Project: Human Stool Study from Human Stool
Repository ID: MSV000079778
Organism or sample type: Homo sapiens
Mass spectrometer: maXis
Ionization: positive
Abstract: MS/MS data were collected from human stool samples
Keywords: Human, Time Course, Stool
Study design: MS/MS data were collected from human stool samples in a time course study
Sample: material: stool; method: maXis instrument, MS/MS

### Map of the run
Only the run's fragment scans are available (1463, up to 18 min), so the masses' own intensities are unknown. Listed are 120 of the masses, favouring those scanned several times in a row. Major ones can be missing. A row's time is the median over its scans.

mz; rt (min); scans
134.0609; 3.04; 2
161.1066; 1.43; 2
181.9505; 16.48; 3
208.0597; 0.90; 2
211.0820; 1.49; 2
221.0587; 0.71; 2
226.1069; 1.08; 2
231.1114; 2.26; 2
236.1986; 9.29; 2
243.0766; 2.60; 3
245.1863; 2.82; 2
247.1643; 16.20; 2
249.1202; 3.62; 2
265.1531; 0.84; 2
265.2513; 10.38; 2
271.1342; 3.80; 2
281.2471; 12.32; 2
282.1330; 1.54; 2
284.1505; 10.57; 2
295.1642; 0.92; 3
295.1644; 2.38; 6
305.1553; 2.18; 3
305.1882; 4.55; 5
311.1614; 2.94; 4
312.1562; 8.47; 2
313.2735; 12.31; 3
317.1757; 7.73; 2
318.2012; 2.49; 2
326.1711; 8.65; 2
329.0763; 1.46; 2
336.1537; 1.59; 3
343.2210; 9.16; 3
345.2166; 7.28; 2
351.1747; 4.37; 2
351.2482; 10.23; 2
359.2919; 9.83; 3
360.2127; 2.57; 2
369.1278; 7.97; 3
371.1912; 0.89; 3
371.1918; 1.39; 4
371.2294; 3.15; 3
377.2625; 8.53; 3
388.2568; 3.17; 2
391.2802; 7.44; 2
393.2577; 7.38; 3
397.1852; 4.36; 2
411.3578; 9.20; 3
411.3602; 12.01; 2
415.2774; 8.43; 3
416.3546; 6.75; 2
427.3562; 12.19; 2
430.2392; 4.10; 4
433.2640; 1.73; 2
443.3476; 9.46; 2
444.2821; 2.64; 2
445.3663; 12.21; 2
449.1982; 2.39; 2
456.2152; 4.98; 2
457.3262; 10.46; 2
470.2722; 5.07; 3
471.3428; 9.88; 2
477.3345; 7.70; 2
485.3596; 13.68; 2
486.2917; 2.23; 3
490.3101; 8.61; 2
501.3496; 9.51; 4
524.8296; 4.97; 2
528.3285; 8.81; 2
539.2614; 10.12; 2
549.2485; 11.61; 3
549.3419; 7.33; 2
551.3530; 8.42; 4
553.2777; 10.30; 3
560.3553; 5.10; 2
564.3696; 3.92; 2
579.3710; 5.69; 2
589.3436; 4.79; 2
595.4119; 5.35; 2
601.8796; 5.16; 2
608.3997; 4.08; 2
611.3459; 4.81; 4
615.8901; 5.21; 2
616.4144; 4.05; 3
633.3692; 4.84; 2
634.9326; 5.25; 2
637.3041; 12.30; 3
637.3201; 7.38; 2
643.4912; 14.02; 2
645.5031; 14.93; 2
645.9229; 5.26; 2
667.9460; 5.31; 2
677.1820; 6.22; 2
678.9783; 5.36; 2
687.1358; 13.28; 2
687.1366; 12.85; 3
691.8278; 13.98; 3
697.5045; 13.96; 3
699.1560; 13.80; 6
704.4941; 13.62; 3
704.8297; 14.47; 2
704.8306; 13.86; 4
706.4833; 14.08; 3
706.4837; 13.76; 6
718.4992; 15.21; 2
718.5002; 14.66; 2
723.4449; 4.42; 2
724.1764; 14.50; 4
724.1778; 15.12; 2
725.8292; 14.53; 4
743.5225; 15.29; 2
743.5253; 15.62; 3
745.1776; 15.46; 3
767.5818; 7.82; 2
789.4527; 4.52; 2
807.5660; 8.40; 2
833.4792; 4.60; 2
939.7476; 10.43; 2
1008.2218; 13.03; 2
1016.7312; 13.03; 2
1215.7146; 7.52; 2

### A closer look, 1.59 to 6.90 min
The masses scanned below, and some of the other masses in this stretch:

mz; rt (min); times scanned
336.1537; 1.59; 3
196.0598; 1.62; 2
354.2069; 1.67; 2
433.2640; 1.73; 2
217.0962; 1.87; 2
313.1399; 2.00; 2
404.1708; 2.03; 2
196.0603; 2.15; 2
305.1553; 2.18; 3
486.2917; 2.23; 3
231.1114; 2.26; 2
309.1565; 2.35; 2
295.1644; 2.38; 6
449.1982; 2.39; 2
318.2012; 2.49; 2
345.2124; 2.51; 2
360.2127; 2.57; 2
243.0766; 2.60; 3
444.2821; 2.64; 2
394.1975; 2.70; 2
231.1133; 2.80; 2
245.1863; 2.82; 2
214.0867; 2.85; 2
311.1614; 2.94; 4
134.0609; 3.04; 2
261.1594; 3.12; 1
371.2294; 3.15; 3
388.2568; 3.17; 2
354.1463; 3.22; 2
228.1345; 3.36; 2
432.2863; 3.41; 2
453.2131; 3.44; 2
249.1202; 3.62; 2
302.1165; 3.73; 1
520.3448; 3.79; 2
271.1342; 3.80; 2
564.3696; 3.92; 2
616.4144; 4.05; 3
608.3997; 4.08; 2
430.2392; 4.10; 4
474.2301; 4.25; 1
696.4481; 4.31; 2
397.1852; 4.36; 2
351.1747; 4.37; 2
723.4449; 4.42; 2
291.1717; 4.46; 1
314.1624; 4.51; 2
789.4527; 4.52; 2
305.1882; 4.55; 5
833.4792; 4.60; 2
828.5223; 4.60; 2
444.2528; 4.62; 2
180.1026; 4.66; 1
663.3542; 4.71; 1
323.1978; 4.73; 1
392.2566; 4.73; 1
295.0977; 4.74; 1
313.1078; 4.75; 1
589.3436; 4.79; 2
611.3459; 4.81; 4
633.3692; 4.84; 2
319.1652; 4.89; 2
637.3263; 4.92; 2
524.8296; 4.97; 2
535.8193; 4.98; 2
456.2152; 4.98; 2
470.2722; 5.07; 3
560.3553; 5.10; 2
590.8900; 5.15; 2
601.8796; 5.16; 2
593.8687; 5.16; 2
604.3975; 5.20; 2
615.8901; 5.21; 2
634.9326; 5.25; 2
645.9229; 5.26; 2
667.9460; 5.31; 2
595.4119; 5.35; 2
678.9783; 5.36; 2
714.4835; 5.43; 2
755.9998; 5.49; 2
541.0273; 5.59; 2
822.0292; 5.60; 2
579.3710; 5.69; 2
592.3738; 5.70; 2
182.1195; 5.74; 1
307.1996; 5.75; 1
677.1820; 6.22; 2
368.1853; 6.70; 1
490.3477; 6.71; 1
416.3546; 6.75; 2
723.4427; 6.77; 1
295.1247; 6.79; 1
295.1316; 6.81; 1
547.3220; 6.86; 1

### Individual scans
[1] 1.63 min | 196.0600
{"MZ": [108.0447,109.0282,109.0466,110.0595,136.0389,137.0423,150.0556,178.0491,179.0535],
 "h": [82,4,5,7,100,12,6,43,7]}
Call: [M+H]+ of C9H9NO4: N-Acetyl Mesalazine, CC(=O)Nc1ccc(O)c(C(=O)O)c1, or an isomer much like it. Likely class: Benzene and substituted derivatives.
Candidates for C9H9NO4 [M+H]+, with the chance of each:
N-Acetyl Mesalazine, CC(=O)Nc1ccc(O)c(C(=O)O)c1: 48%
not listed: 52%

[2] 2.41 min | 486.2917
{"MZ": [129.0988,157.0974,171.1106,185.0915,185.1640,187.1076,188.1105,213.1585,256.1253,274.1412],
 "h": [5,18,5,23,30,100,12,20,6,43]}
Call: C22H40N5O7+; most likely C22H39N5O7 as [M+H]+. No structure assigned.

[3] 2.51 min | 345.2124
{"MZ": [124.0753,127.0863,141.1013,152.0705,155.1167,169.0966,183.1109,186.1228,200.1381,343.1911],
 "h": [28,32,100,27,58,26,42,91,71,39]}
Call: Assigned product ions: 186.1228 C8H16N3O2+, 141.1013 C7H13N2O+. C15H29N4O5+; most likely C15H28N4O5 as [M+H]+. No structure assigned.

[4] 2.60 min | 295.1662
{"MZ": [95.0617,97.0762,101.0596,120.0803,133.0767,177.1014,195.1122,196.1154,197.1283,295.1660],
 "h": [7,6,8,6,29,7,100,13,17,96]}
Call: Peaks explained: 197.1283 C10H17N2O2+, 195.1122 C10H15N2O2+, 177.1014 C10H13N2O+, 133.0767 C8H9N2+, 101.0596 C5H9O2+, 95.0617 C5H7N2+. The ion is C15H23N2O4+.

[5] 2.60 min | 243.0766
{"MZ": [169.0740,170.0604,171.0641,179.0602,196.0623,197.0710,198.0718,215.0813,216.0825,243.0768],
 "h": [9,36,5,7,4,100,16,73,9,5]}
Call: C13H11N2O3+; most likely C13H10N2O3 as [M+H]+. No structure assigned.
Candidates for C13H10N2O3 [M+H]+, with the chance of each:
Cc1nc(C(=O)O)cc2c1[nH]c1ccc(O)cc12 (in silico): 8%
5-(6-hydroxy-1H-indol-3-yl)-1H-pyrrole-2-carboxylic acid, O=C(O)c1ccc(-c2c[nH]c3cc(O)ccc23)[nH]1: 4%
Cc1nc(C(=O)O)cc2c1[nH]c1cc(O)ccc12 (in silico): 3%
5-(4-hydroxy-1H-indol-3-yl)-1H-pyrrole-2-carboxylic acid, O=C(O)c1ccc(-c2c[nH]c3cccc(O)c23)[nH]1: 3%
not listed: 82%

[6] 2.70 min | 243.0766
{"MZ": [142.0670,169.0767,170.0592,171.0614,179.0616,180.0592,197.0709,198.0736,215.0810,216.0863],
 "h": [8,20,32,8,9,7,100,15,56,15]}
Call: C13H11N2O3+; most likely C13H10N2O3 as [M+H]+. No structure assigned.
Candidates for C13H10N2O3 [M+H]+, with the chance of each:
Cc1nc(C(=O)O)cc2c1[nH]c1ccc(O)cc12 (in silico): 8%
5-(6-hydroxy-1H-indol-3-yl)-1H-pyrrole-2-carboxylic acid, O=C(O)c1ccc(-c2c[nH]c3cc(O)ccc23)[nH]1: 4%
Cc1nc(C(=O)O)cc2c1[nH]c1cc(O)ccc12 (in silico): 3%
5-(4-hydroxy-1H-indol-3-yl)-1H-pyrrole-2-carboxylic acid, O=C(O)c1ccc(-c2c[nH]c3cccc(O)c23)[nH]1: 3%
not listed: 82%

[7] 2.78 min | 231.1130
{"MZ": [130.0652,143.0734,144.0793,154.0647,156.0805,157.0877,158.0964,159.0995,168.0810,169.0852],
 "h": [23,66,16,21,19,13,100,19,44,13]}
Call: [M+H]+ of C13H14N2O2, probably Tetrahydroharman-3-carboxylic acid, CC1NC(C(=O)O)Cc2c1[nH]c1ccccc21. Likely class: Harmala alkaloids.
Candidates for C13H14N2O2 [M+H]+, with the chance of each:
Tetrahydroharman-3-carboxylic acid, CC1NC(C(=O)O)Cc2c1[nH]c1ccccc21: 73%
CC1c2c([nH]c3ccccc23)CNC1C(=O)O: 4%
not listed: 23%

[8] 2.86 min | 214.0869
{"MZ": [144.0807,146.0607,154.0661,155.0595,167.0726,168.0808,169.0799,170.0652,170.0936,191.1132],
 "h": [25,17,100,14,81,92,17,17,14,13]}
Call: Elutes with scan 7, and the two masses fit one molecule, C13H14N2O2, as [M+H]+ there and [M+H-NH3]+ here. The ion is then C13H12NO2+.
Candidates for C13H11NO2 [M+H]+, with the chance of each:
2,3-dihydro-1H-cyclopenta[b]quinoline-9-carboxylic acid, O=C(O)c1c2c(nc3ccccc13)CCC2: 17%
not listed: 83%

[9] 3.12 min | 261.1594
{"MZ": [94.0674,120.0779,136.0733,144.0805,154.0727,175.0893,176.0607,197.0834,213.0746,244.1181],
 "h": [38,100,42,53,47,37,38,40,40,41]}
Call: The ion is C15H21N2O2+. Another ion of the same compound would help confirm this. Much of the strong signal is not assigned to this ion.

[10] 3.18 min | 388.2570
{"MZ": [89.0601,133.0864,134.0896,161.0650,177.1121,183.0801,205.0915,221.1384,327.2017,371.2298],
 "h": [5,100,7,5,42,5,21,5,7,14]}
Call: The ion is C16H38NO9+.

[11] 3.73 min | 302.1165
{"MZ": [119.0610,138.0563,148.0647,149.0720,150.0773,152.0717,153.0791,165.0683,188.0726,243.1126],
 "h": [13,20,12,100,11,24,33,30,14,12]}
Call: Best ion formula, uncertain: C15H16N3O4+. This scan alone may not settle the call.
Candidates for C15H15N3O4 [M+H]+, with the chance of each:
Cc1ncc(CO)c(C=NNc2ccc(C(=O)O)cc2)c1O: 38%
Cc1ncc(CO)c(C=NN=Cc2ccc(O)c(O)c2)c1O: 4%
Cc1ncc(CO)c(C=NNC(=O)c2ccc(O)cc2)c1O: 3%
not listed: 55%

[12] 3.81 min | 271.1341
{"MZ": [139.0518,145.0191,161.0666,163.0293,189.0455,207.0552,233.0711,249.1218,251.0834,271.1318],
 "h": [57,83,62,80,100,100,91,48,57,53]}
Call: Reads as calcium adduct ion (CaC9H24N2O3Na+).

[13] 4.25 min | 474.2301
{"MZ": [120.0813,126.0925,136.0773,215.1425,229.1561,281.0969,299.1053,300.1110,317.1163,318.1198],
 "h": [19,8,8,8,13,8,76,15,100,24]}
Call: Best ion formula, uncertain: C24H32N3O7+.

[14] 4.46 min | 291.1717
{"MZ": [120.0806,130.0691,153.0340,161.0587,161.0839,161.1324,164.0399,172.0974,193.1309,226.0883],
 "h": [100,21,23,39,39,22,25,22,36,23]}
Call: Best ion formula, uncertain: C16H23N2O3+. This scan alone may not settle the call.

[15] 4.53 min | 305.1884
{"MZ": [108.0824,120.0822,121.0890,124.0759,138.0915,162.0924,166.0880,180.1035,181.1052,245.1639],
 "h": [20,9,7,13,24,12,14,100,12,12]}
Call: The ion is C17H25N2O3+.

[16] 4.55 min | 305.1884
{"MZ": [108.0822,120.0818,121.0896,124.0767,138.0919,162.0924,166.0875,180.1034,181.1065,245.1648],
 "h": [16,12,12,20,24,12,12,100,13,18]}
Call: The ion is C17H25N2O3+.

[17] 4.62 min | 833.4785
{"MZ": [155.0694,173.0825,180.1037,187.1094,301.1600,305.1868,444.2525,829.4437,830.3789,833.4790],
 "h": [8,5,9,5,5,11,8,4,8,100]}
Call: Tentatively OCCOCCOCCOCCOCCOCCOCCOCCOCCOCCOCCOCCOCCOCCOCCOCCOCCOCCO (C36H74O19, [M+Na]+). Another ion of the same compound would help confirm this.

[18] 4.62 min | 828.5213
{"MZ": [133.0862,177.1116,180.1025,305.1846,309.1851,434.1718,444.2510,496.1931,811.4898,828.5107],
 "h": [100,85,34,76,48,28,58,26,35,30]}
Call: Appears at about the same time as scan 17, and together they fit one molecule, C36H74O19, as [M+Na]+ there and [M+NH4]+ here. That would make the ion C36H78NO19+.

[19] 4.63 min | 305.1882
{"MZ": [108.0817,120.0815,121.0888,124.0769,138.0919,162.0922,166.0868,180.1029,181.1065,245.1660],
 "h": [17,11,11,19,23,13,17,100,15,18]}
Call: The ion is C17H25N2O3+.

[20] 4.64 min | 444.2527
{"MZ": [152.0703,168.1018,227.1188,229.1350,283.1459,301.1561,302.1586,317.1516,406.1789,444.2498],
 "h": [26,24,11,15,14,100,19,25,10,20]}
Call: Best ion formula, uncertain: C24H34N3O5+. This scan alone may not settle the call.

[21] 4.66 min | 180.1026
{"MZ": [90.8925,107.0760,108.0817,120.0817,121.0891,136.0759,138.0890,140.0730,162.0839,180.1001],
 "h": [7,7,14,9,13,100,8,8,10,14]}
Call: Fragment formulas: 136.0759 C8H10NO+, 120.0817 C8H10N+, 108.0817 C7H10N+. C10H14NO2+; most likely C10H13NO2 as [M+H]+. No structure assigned.

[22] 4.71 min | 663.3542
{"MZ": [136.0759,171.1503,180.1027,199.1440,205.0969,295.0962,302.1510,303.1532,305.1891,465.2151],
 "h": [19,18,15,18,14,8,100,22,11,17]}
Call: [M+H]+ of C35H46N6O7; probably Tynorphin, CC(C)C(N)C(=O)NC(C(=O)NC(Cc1ccc(O)cc1)C(=O)N1CCCC1C(=O)NC(Cc1c[nH]c2ccccc12)C(=O)O)C(C)C or a near isomer. Likely class: Polypeptides.

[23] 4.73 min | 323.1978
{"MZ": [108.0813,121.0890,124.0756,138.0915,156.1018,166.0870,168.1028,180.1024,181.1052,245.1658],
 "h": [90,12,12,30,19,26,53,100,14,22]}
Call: Peaks explained: 180.1024 C10H14NO2+, 168.1028 C9H14NO2+, 108.0813 C7H10N+. Best ion formula, uncertain: C17H27N2O4+.

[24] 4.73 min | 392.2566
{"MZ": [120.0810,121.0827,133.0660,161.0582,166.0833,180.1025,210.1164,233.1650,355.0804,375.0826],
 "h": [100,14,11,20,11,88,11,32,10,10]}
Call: C21H34N3O4+; most likely C21H33N3O4 as [M+H]+. No structure assigned. This scan alone may not settle the call.
Candidates for C21H33N3O4 [M+H]+, with the chance of each:
Phe-Ile-Ile, CCC(C)C(NC(=O)C(NC(=O)C(N)Cc1ccccc1)C(C)CC)C(=O)O: 15%
Phe-Leu-Ile, CCC(C)C(NC(=O)C(CC(C)C)NC(=O)C(N)Cc1ccccc1)C(=O)O: 10%
Phe-Leu-Leu, CC(C)CC(NC(=O)C(CC(C)C)NC(=O)C(N)Cc1ccccc1)C(=O)O: 3%
Leu-Phe-Leu, CC(C)CC(N)C(=O)NC(Cc1ccccc1)C(=O)NC(CC(C)C)C(=O)O: 3%
not listed: 69%

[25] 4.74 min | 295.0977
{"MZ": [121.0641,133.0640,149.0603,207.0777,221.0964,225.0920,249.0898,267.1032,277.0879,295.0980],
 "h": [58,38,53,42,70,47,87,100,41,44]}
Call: C18H15O4+; most likely C18H14O4 as [M+H]+. No structure assigned.

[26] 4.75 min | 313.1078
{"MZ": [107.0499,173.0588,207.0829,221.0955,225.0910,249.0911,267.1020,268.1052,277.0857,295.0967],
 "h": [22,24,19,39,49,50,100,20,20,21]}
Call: C18H17O5+; most likely C18H16O5 as [M+H]+. No structure assigned.

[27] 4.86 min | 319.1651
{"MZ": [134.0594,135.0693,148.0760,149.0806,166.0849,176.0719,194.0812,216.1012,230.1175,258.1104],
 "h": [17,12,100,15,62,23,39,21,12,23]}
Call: C17H23N2O4+; most likely C17H22N2O4 as [M+H]+. No structure assigned.

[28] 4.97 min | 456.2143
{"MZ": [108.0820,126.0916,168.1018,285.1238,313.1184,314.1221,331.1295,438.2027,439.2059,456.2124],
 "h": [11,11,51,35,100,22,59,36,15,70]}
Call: C24H30N3O6+; most likely C24H29N3O6 as [M+H]+. No structure assigned. This scan alone may not settle the call.

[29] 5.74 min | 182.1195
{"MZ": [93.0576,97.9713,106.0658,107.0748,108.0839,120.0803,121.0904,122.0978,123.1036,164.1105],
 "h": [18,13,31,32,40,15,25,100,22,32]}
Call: Best ion formula, uncertain: C10H16NO2+.

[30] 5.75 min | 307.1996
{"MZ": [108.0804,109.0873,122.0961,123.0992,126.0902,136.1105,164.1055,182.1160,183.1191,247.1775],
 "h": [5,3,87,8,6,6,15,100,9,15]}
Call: Best ion formula, uncertain: C17H27N2O3+.

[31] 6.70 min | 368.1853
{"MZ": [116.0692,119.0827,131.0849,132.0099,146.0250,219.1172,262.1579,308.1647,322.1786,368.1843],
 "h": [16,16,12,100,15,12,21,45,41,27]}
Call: C19H30NO4S+; most likely C19H29NO4S as [M+H]+. No structure assigned.

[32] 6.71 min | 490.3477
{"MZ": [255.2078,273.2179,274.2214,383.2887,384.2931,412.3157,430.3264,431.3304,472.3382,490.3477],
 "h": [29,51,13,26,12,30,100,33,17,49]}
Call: Best ion formula, uncertain: C29H48NO5+. This scan alone may not settle the call.

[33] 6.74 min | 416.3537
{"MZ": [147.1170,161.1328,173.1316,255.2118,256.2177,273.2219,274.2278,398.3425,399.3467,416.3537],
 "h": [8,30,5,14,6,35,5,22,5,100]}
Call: Assigned ions: 273.2219 C19H29O+, 161.1328 C12H17+. [M+H]+ of C27H45NO2, probably Tomatidine, CC1CCC2(NC1)OC1CC3C4CCC5CC(O)CCC5(C)C4CCC3(C)C1C2C.
Candidates for C27H45NO2 [M+H]+, with the chance of each:
Tomatidine, CC1CCC2(NC1)OC1CC3C4CCC5CC(O)CCC5(C)C4CCC3(C)C1C2C: 87%
not listed: 13%

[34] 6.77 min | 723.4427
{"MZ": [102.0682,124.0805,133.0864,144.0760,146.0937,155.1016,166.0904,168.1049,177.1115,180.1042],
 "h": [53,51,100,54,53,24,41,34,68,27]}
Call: Assigned ions: 177.1115 C8H17O4+, 133.0864 C6H13O3+. [M+H]+ of C32H66O17; probably HO-PEG16-OH, OCCOCCOCCOCCOCCOCCOCCOCCOCCOCCOCCOCCOCCOCCOCCOCCO or a near isomer.
Candidates for C32H66O17 [M+H]+, with the chance of each:
HO-PEG16-OH, OCCOCCOCCOCCOCCOCCOCCOCCOCCOCCOCCOCCOCCOCCOCCOCCO: 42%
not listed: 58%

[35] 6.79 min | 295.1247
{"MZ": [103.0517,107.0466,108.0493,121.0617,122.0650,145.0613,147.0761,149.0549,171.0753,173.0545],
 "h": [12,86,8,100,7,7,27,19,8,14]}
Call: Best ion formula, uncertain: C14H19N2O5+.

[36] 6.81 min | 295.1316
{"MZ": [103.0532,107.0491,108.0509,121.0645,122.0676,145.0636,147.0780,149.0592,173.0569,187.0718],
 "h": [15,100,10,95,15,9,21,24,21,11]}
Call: C19H19O3+; most likely C19H18O3 as [M+H]+. No structure assigned.

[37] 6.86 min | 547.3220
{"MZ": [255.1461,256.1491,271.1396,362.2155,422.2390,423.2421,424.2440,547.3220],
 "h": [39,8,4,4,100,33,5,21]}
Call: Best ion formula, uncertain: C32H43N4O4+. This scan alone may not settle the call.

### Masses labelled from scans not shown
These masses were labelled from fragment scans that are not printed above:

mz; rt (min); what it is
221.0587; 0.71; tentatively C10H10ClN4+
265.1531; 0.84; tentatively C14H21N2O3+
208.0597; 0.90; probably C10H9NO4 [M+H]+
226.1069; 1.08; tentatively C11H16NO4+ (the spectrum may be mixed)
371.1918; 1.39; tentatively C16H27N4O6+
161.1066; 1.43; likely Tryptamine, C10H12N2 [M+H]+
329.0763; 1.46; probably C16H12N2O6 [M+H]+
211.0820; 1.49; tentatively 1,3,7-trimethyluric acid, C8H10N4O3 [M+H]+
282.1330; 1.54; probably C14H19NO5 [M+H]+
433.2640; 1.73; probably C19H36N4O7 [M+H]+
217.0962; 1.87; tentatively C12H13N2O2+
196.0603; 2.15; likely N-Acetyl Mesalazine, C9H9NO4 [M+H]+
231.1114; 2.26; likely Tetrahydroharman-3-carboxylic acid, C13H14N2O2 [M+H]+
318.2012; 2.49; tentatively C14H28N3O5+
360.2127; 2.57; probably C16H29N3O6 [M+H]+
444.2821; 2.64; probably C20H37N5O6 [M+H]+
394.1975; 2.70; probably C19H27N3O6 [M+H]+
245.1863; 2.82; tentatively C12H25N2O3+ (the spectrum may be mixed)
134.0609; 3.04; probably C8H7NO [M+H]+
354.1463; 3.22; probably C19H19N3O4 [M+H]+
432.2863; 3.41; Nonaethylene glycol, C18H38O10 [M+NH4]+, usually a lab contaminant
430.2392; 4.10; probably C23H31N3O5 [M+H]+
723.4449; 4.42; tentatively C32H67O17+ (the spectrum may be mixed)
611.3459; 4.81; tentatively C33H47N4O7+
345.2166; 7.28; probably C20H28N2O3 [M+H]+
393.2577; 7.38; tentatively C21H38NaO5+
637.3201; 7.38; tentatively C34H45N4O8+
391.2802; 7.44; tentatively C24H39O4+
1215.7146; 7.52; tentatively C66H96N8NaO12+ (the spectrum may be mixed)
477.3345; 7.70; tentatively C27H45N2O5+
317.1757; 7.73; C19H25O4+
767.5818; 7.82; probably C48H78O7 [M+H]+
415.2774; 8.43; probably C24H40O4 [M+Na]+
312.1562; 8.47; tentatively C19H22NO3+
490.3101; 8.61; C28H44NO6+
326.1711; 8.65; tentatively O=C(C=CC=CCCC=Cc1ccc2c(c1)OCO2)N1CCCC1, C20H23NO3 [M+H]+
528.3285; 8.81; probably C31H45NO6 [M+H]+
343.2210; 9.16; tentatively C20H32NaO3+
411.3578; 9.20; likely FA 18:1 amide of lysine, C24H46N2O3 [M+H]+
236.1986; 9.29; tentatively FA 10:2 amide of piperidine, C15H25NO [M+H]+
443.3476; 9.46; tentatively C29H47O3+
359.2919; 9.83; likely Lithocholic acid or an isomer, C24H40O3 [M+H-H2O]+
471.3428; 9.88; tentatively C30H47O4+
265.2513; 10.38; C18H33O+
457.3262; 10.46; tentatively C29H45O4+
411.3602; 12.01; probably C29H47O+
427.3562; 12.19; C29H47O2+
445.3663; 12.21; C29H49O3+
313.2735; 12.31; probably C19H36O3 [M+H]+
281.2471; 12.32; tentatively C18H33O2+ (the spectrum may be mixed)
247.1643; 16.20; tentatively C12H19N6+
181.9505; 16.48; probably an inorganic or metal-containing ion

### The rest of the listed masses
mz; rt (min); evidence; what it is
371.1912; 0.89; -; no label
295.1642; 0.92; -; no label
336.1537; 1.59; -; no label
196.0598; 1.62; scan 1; N-Acetyl Mesalazine or an isomer, C9H9NO4 [M+H]+
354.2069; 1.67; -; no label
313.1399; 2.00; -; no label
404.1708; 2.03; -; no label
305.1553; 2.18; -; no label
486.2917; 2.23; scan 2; probably C22H39N5O7 [M+H]+
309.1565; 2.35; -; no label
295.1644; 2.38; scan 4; C15H23N2O4+
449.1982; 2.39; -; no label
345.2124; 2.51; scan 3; probably C15H28N4O5 [M+H]+
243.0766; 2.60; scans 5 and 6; probably C13H10N2O3 [M+H]+
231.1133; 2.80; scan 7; likely Tetrahydroharman-3-carboxylic acid, C13H14N2O2 [M+H]+
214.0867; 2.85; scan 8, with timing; probably [M+H-NH3]+ of the molecule that gives 231.1133 (likely Tetrahydroharman-3-carboxylic acid)
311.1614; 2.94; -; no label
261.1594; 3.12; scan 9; probably C15H21N2O2+ (the spectrum may be mixed)
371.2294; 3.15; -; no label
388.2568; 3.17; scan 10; C16H38NO9+
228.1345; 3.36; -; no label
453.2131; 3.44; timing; probably [M+K]+ of the molecule that gives 432.2863 (Nonaethylene glycol), usually a lab contaminant
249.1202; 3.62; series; likely a PEG-type polymer or detergent, in a series 44.026 Da apart in neutral mass
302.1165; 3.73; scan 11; tentatively C15H16N3O4+
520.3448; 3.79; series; likely a PEG-type polymer or detergent, in a series 44.026 Da apart in neutral mass
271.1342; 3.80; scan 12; probably a calcium adduct ion, in a PEG-type series, so probably a contaminant
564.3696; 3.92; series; likely a PEG-type polymer or detergent, in a series 44.026 Da apart in neutral mass
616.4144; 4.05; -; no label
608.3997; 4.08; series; likely a PEG-type polymer or detergent, in a series 44.026 Da apart in neutral mass
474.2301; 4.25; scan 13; tentatively C24H32N3O7+
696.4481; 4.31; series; likely a PEG-type polymer or detergent, in a series 44.026 Da apart in neutral mass
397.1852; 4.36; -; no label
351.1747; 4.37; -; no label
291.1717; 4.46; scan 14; tentatively C16H23N2O3+
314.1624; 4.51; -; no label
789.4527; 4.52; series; likely a PEG-type polymer or detergent, in a series 44.026 Da apart in neutral mass
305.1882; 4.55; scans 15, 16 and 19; C17H25N2O3+
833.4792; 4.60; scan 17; tentatively OCCOCCOCCOCCOCCOCCOCCOCCOCCOCCOCCOCCOCCOCCOCCOCCOCCOCCO, C36H74O19 [M+Na]+, usually a lab contaminant
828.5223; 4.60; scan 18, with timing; probably [M+NH4]+ of the molecule that gives 833.4792 (C36H74O19), usually a lab contaminant
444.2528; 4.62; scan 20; tentatively C24H34N3O5+
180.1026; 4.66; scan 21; probably C10H13NO2 [M+H]+
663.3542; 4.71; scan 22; likely Tynorphin or an isomer, C35H46N6O7 [M+H]+
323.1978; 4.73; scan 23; tentatively C17H27N2O4+
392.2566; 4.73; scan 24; probably C21H33N3O4 [M+H]+
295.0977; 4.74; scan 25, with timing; probably [M+H-H2O]+ of the molecule that gives 313.1078 (C18H16O5)
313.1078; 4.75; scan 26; probably C18H16O5 [M+H]+
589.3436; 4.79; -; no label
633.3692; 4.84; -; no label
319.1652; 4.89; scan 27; probably C17H22N2O4 [M+H]+
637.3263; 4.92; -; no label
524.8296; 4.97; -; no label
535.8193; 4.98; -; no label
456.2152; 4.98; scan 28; probably C24H29N3O6 [M+H]+
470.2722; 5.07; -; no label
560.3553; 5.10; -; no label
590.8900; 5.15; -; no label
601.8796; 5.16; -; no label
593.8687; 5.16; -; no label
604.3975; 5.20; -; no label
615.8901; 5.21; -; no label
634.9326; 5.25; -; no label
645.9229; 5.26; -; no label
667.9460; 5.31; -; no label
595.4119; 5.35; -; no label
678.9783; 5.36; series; likely a PEG-type polymer or detergent, in a series 44.026 Da apart in neutral mass
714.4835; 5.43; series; likely a PEG-type polymer or detergent, in a series 44.026 Da apart in neutral mass
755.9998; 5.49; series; likely a PEG-type polymer or detergent, in a series 44.026 Da apart in neutral mass
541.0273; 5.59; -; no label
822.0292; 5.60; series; likely a PEG-type polymer or detergent, in a series 44.026 Da apart in neutral mass
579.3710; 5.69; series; likely a PEG-type polymer or detergent, in a series 44.026 Da apart in neutral mass
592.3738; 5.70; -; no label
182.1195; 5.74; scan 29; tentatively C10H16NO2+
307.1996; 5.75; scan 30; tentatively C17H27N2O3+
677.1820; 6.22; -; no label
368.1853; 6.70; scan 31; probably C19H29NO4S [M+H]+
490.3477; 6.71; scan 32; tentatively C29H48NO5+
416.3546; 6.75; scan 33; likely Tomatidine, C27H45NO2 [M+H]+
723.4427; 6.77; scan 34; likely HO-PEG16-OH or an isomer, C32H66O17 [M+H]+, usually a lab contaminant
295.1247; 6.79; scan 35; tentatively C14H19N2O5+
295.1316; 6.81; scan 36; probably C19H18O3 [M+H]+
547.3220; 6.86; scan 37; tentatively C32H43N4O4+
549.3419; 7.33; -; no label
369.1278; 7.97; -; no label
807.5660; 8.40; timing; probably [2M+Na]+ of the molecule that gives 415.2774 (C24H40O4)
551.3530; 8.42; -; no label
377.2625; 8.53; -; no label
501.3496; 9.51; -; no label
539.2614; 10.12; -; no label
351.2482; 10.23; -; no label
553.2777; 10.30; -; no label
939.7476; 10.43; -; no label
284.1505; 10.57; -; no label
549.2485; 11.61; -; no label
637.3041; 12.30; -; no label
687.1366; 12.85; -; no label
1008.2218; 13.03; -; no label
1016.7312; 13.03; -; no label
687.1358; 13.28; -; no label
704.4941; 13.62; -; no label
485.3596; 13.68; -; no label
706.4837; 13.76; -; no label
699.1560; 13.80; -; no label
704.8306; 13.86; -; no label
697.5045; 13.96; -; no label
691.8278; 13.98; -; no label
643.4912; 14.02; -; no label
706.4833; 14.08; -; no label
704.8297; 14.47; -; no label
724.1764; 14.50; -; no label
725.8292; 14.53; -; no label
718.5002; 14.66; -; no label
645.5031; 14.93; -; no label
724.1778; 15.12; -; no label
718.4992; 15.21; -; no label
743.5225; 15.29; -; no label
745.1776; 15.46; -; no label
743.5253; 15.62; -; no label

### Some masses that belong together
- At 2.80 min, 2 masses probably come from one molecule, likely Tetrahydroharman-3-carboxylic acid (C13H14N2O2): 231.1133 [M+H]+ and 214.0867 [M+H-NH3]+.
- At 3.41 min, 2 masses probably come from one molecule, Nonaethylene glycol (C18H38O10), usually a lab contaminant: 432.2863 [M+NH4]+ and 453.2131 [M+K]+.
- At 4.60 min, 2 masses probably come from one molecule, tentatively OCCOCCOCCOCCOCCOCCOCCOCCOCCOCCOCCOCCOCCOCCOCCOCCOCCOCCO (C36H74O19), usually a lab contaminant: 833.4792 [M+Na]+ and 828.5223 [M+NH4]+.
- At 4.75 min, 2 masses probably come from one molecule, C18H16O5: 313.1078 [M+H]+ and 295.0977 [M+H-H2O]+.
- At 8.43 min, 2 masses probably come from one molecule, C24H40O4: 415.2774 [M+Na]+ and 807.5660 [2M+Na]+.